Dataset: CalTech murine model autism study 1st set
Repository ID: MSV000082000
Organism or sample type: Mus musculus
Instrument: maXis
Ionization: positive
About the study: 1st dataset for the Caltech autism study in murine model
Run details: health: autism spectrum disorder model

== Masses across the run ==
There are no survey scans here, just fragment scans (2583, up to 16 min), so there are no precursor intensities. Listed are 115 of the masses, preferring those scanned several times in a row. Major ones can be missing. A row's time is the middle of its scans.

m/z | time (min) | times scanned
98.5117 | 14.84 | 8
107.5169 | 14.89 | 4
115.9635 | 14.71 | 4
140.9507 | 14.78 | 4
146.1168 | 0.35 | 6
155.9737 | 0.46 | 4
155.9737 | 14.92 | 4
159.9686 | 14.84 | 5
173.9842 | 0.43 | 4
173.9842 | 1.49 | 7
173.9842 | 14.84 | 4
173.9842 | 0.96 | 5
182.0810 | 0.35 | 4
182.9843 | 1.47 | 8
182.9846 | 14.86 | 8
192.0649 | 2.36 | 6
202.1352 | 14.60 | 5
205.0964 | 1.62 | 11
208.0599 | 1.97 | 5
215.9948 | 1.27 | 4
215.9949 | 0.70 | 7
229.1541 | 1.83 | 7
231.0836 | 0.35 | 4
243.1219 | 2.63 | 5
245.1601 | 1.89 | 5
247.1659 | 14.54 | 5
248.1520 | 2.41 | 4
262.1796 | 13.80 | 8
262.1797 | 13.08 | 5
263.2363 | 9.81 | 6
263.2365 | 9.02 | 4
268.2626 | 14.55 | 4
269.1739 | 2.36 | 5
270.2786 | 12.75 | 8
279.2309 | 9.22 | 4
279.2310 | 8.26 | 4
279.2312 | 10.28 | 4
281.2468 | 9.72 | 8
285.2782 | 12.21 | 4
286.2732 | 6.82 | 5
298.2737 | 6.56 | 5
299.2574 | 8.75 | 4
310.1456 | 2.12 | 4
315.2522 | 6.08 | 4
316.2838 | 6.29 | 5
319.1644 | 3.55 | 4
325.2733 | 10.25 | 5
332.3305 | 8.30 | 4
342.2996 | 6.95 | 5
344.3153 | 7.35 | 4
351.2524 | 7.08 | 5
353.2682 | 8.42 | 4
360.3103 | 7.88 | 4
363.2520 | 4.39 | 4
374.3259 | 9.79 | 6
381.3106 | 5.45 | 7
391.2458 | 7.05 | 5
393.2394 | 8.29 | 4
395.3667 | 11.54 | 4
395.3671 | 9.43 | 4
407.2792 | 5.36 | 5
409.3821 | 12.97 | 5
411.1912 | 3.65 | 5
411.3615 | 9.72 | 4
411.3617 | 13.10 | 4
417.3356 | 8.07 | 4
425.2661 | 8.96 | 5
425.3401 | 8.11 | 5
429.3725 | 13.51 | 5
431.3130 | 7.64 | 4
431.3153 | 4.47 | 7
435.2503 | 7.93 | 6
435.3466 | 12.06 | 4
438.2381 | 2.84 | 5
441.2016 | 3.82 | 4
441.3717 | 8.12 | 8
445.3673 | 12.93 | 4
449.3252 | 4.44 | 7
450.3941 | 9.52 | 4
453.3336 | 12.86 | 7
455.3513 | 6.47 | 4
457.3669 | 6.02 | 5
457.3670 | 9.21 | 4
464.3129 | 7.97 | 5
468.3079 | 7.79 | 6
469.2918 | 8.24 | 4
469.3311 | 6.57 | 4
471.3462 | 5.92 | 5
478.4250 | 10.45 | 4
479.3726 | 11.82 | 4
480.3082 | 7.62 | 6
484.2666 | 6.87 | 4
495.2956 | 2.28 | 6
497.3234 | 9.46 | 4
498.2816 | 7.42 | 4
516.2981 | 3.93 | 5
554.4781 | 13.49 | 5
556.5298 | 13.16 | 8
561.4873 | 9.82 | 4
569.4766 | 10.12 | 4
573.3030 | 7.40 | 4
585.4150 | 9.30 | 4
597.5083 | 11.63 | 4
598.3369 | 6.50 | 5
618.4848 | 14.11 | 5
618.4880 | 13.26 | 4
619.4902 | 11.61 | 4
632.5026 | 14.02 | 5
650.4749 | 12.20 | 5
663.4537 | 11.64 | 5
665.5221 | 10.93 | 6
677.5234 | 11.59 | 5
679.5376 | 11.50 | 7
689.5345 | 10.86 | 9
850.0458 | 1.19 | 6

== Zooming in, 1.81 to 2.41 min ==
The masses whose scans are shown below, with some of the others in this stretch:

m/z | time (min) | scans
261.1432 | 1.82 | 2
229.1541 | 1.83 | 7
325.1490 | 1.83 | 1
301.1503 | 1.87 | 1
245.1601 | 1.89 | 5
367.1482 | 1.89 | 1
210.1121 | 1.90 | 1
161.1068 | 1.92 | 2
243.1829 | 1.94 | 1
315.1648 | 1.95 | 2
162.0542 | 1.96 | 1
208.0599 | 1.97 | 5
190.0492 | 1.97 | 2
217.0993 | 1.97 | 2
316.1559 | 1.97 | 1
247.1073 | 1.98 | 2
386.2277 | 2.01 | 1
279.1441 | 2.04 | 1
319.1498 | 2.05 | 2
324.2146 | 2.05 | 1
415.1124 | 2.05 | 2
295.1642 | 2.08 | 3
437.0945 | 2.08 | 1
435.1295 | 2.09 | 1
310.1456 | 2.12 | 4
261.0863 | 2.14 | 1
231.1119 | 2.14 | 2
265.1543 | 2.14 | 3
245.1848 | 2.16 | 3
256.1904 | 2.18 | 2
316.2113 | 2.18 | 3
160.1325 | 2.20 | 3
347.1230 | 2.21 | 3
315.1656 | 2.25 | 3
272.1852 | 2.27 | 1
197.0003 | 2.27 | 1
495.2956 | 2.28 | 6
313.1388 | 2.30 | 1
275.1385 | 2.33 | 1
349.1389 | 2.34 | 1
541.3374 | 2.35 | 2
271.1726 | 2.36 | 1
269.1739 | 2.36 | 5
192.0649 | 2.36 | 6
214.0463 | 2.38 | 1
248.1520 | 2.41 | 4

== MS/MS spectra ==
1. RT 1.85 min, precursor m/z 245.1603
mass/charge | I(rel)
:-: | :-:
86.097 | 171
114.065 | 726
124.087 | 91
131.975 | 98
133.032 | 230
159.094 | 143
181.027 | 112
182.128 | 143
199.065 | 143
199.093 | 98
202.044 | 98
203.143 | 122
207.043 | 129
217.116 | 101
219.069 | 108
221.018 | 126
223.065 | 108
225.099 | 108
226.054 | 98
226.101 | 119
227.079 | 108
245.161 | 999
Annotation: Tentative composition C10H21N4O3+. This spectrum alone may not be enough to confirm it.

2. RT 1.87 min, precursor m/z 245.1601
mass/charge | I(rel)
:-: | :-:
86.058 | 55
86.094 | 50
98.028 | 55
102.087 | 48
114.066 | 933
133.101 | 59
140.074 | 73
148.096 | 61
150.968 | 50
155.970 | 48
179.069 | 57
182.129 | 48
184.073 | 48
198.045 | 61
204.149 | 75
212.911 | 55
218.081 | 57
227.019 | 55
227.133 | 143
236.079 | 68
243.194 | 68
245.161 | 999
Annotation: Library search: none. No formula scored well. Low-mass fragments fit 148.096 C6H14NO3+, 114.066 C4H8N3O+.

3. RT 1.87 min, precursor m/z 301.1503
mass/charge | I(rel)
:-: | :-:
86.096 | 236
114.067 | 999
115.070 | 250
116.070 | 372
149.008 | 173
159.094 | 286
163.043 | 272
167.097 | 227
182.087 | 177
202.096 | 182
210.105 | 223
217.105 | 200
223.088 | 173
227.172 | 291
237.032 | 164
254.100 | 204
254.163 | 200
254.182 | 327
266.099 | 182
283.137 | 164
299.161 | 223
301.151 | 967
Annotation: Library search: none. No formula scored well. Low-mass fragments fit 116.070 C5H10NO2+, 86.096 C5H12N+.

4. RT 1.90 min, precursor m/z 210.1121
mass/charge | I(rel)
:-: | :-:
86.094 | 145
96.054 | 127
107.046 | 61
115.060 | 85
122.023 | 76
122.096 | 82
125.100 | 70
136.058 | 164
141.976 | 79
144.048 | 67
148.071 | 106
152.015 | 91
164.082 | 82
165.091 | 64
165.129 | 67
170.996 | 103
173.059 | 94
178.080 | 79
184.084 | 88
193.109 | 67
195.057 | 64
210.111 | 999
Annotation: Peaks explained: 122.096 C8H12N+, 122.023 C6H4NO2+. Tentative composition C11H16NO3+.

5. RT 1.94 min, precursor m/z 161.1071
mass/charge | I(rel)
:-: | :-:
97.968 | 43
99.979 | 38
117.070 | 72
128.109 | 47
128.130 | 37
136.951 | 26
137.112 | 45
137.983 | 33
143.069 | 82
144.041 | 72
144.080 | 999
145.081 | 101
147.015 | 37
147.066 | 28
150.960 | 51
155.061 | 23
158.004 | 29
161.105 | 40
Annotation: [M+H]+ of C10H12N2; best candidate, uncertain: Tryptamine, NCCc1c[nH]c2ccccc12. A better scan would help confirm this.
Structure candidates for C10H12N2 [M+H]+, most likely first: Tryptamine, NCCc1c[nH]c2ccccc12 64%; other 36%

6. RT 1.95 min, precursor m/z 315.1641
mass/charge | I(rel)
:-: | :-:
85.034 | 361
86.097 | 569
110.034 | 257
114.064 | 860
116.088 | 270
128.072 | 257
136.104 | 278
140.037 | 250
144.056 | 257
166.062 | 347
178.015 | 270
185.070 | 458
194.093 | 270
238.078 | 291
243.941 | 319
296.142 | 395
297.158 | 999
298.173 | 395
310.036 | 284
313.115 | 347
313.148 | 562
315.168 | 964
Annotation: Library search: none. No formula scored well. Low-mass fragments fit 110.034 C4H4N3O+.

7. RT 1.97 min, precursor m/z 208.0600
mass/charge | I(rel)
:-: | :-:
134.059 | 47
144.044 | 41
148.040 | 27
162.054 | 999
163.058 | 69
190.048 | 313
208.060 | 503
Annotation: Peaks explained: 190.048 C10H8NO3+, 162.054 C9H8NO2+, 144.044 C9H6NO+, 134.059 C8H8NO+. C10H10NO4+; most likely C10H9NO4 as [M+H]+. No structure assigned.
Structure candidates for C10H9NO4 [M+H]+, most likely first: 2-(6-hydroxy-2-oxo-1,3-dihydroindol-3-yl)acetic acid, O=C(O)CC1C(=O)Nc2cc(O)ccc21 8%; 2-(7-hydroxy-2-oxo-1,3-dihydroindol-3-yl)acetic acid, O=C(O)CC1C(=O)Nc2c(O)cccc21 7%; 2-(5-hydroxy-2-oxo-1,3-dihydroindol-3-yl)acetic acid, O=C(O)CC1C(=O)Nc2ccc(O)cc21 (in silico) 5%; other 80%

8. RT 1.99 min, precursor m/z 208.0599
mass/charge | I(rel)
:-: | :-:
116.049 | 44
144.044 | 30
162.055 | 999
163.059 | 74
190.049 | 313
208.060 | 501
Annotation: Ion formula C10H10NO4+; adduct and structure open.

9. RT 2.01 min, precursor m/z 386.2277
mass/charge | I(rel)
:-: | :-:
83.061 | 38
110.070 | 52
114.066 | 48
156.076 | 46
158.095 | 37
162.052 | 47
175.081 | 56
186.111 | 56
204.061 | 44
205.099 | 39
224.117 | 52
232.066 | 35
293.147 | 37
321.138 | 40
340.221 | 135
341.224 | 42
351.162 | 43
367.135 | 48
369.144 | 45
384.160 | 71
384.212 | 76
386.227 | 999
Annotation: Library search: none. No formula scored well. Precursor loses CH2O2 to 340.221. Low-mass fragments fit 156.076 C6H10N3O2+, 114.066 C4H8N3O+.

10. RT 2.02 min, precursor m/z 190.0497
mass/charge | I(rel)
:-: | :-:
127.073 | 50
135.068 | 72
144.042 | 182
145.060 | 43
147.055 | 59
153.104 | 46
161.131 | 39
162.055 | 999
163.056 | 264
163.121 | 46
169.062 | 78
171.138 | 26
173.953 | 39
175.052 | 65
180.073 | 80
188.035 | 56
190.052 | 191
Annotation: Elutes with scan 7, and the two masses fit one molecule, C10H9NO4, as [M+H]+ there and [M+H-H2O]+ here. So this ion is probably C10H8NO3+.

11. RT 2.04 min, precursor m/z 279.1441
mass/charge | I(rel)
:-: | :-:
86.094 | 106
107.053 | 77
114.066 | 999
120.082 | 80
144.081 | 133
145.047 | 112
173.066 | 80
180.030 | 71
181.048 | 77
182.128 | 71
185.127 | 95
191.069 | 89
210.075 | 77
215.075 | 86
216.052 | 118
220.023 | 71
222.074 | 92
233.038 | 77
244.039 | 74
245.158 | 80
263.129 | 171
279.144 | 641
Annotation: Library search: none. Candidate ion formulas, none certain: C13H19N4O3+ 0.21. Low-mass fragments fit 114.066 C4H8N3O+.

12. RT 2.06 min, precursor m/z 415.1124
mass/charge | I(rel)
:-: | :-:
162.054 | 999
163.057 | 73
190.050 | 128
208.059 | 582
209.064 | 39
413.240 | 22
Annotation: Ion formula C20H19N2O8+; adduct and structure open.

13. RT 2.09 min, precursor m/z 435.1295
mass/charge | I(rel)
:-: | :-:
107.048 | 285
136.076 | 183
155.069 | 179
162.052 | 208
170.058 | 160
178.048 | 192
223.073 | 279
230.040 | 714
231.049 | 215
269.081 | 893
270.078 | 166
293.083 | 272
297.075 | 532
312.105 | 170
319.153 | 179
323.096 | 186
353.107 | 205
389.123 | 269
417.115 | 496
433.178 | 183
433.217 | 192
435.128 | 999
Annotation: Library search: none. No formula scored well. Precursor loses CH2O2 to 389.123.

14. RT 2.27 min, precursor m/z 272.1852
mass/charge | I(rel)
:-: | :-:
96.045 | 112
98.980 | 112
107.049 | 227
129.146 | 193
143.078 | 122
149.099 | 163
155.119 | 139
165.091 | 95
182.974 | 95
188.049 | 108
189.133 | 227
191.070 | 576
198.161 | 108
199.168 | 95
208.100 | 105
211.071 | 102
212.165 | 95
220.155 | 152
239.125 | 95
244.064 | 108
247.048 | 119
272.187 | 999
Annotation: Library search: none. No formula scored well.

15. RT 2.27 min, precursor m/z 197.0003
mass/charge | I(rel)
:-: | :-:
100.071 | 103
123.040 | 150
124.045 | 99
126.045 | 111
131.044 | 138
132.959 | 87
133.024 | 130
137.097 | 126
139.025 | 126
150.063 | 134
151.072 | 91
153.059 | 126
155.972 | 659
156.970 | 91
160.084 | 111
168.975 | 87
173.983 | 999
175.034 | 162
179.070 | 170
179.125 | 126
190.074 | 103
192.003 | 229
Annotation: Likely inorganic or metal-containing ion. A better scan would help confirm this.

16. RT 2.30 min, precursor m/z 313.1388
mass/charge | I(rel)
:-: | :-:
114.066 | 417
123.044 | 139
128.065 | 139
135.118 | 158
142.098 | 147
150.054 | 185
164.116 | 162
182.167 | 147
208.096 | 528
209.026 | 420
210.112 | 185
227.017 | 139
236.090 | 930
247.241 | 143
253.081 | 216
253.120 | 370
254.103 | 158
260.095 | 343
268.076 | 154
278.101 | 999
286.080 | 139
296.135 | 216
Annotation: Fragments: 278.101 C14H16NO5+, 253.081 C11H13N2O5+, 208.096 C11H14NO3+, 150.054 C8H8NO2+. Tentative composition C14H21N2O6+.

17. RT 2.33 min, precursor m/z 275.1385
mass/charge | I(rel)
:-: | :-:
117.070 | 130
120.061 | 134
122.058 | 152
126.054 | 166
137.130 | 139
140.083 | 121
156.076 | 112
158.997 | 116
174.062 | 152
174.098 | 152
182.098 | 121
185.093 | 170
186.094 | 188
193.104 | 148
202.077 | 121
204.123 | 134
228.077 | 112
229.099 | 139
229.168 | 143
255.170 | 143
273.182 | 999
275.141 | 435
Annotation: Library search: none. No formula scored well. Low-mass fragments fit 117.070 C9H9+.

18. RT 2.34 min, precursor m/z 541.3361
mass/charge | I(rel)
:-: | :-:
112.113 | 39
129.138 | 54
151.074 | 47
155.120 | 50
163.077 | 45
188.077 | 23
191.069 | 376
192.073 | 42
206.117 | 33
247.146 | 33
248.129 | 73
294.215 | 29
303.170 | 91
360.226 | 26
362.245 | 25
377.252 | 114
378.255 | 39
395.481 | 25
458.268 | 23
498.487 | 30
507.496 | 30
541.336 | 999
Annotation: Fragments: 377.252 C20H33N4O3+, 303.170 C17H23N2O3+, 191.069 C11H11O3+. C30H45N4O5+; most likely C30H44N4O5 as [M+H]+. No structure assigned.

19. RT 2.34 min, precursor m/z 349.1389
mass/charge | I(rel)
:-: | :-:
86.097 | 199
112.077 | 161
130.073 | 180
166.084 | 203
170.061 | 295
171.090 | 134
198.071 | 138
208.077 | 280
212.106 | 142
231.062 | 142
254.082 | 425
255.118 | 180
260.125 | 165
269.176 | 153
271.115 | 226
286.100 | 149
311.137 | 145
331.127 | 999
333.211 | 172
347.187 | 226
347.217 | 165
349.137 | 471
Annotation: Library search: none. No formula scored well. Precursor loses H2O to 331.127.

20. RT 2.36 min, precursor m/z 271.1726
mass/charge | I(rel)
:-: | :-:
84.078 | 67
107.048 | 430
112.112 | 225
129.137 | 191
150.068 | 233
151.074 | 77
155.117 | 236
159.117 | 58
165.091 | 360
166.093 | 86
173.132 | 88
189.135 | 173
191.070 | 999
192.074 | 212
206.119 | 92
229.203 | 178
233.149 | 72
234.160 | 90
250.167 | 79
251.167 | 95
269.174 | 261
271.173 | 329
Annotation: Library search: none. No formula scored well. Low-mass fragments fit 112.112 C7H14N+.

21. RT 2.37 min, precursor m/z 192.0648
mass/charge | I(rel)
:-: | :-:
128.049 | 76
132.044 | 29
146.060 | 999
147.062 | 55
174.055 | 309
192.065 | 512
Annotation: Assigned product ions: 174.055 C10H8NO2+, 146.060 C9H8NO+, 128.049 C9H6N+. Ion formula C10H10NO3+; adduct and structure open.

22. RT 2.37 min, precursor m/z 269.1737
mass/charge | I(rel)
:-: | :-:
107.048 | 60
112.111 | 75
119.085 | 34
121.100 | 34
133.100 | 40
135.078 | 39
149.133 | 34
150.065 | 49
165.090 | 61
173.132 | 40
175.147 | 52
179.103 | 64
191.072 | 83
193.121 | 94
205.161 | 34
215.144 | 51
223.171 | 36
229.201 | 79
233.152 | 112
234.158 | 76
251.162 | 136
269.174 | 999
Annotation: Tentative composition C15H25O4+. A better scan would help confirm this.

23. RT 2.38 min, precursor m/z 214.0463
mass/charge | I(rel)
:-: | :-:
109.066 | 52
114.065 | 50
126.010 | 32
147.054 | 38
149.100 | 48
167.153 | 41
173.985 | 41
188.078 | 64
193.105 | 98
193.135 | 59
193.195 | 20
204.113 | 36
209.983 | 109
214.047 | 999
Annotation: Tentative composition C10H9NNaO3+. Another ion of the same compound would help confirm this.

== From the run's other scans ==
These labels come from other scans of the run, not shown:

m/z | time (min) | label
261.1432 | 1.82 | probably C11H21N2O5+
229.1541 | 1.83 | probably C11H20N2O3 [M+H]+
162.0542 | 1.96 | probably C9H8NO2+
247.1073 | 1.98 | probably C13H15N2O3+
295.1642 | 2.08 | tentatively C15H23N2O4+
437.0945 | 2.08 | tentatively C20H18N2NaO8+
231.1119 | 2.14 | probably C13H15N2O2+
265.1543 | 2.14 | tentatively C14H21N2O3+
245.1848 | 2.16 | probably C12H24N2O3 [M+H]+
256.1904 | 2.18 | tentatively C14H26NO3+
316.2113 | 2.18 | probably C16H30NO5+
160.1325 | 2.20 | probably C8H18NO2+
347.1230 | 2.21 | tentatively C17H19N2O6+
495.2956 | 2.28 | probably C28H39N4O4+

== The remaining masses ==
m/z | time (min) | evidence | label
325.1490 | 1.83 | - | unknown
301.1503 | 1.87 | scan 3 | unknown
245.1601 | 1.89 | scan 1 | tentatively C10H21N4O3+
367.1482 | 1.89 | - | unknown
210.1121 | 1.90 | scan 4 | tentatively C11H16NO3+
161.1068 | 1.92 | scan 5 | tentatively Tryptamine, C10H12N2 [M+H]+
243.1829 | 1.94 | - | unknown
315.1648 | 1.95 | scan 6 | unknown
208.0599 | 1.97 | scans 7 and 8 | probably C10H9NO4 [M+H]+
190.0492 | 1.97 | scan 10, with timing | probably [M+H-H2O]+ of the molecule that gives 208.0599 (C10H9NO4)
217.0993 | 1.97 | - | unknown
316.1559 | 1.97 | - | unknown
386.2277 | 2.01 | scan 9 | unknown
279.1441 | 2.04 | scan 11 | unknown
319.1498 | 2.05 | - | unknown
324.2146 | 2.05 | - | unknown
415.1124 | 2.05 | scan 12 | C20H19N2O8+
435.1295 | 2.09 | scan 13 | unknown
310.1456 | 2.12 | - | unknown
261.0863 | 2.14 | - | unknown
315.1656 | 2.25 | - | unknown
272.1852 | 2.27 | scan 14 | unknown
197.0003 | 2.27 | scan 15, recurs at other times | probably an inorganic or metal-containing ion (perhaps background, or a peak's tail)
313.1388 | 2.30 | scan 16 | tentatively C14H21N2O6+
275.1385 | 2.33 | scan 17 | unknown
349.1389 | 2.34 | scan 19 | unknown
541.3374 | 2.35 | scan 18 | probably C30H44N4O5 [M+H]+
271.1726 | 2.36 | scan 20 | unknown
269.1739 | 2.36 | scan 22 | tentatively C15H25O4+
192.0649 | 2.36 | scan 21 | C10H10NO3+
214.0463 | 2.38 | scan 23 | tentatively C10H9NNaO3+
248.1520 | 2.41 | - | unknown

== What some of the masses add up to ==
- At 1.97 min, 2 masses probably come from one molecule, C10H9NO4: 208.0599 [M+H]+ and 190.0492 [M+H-H2O]+.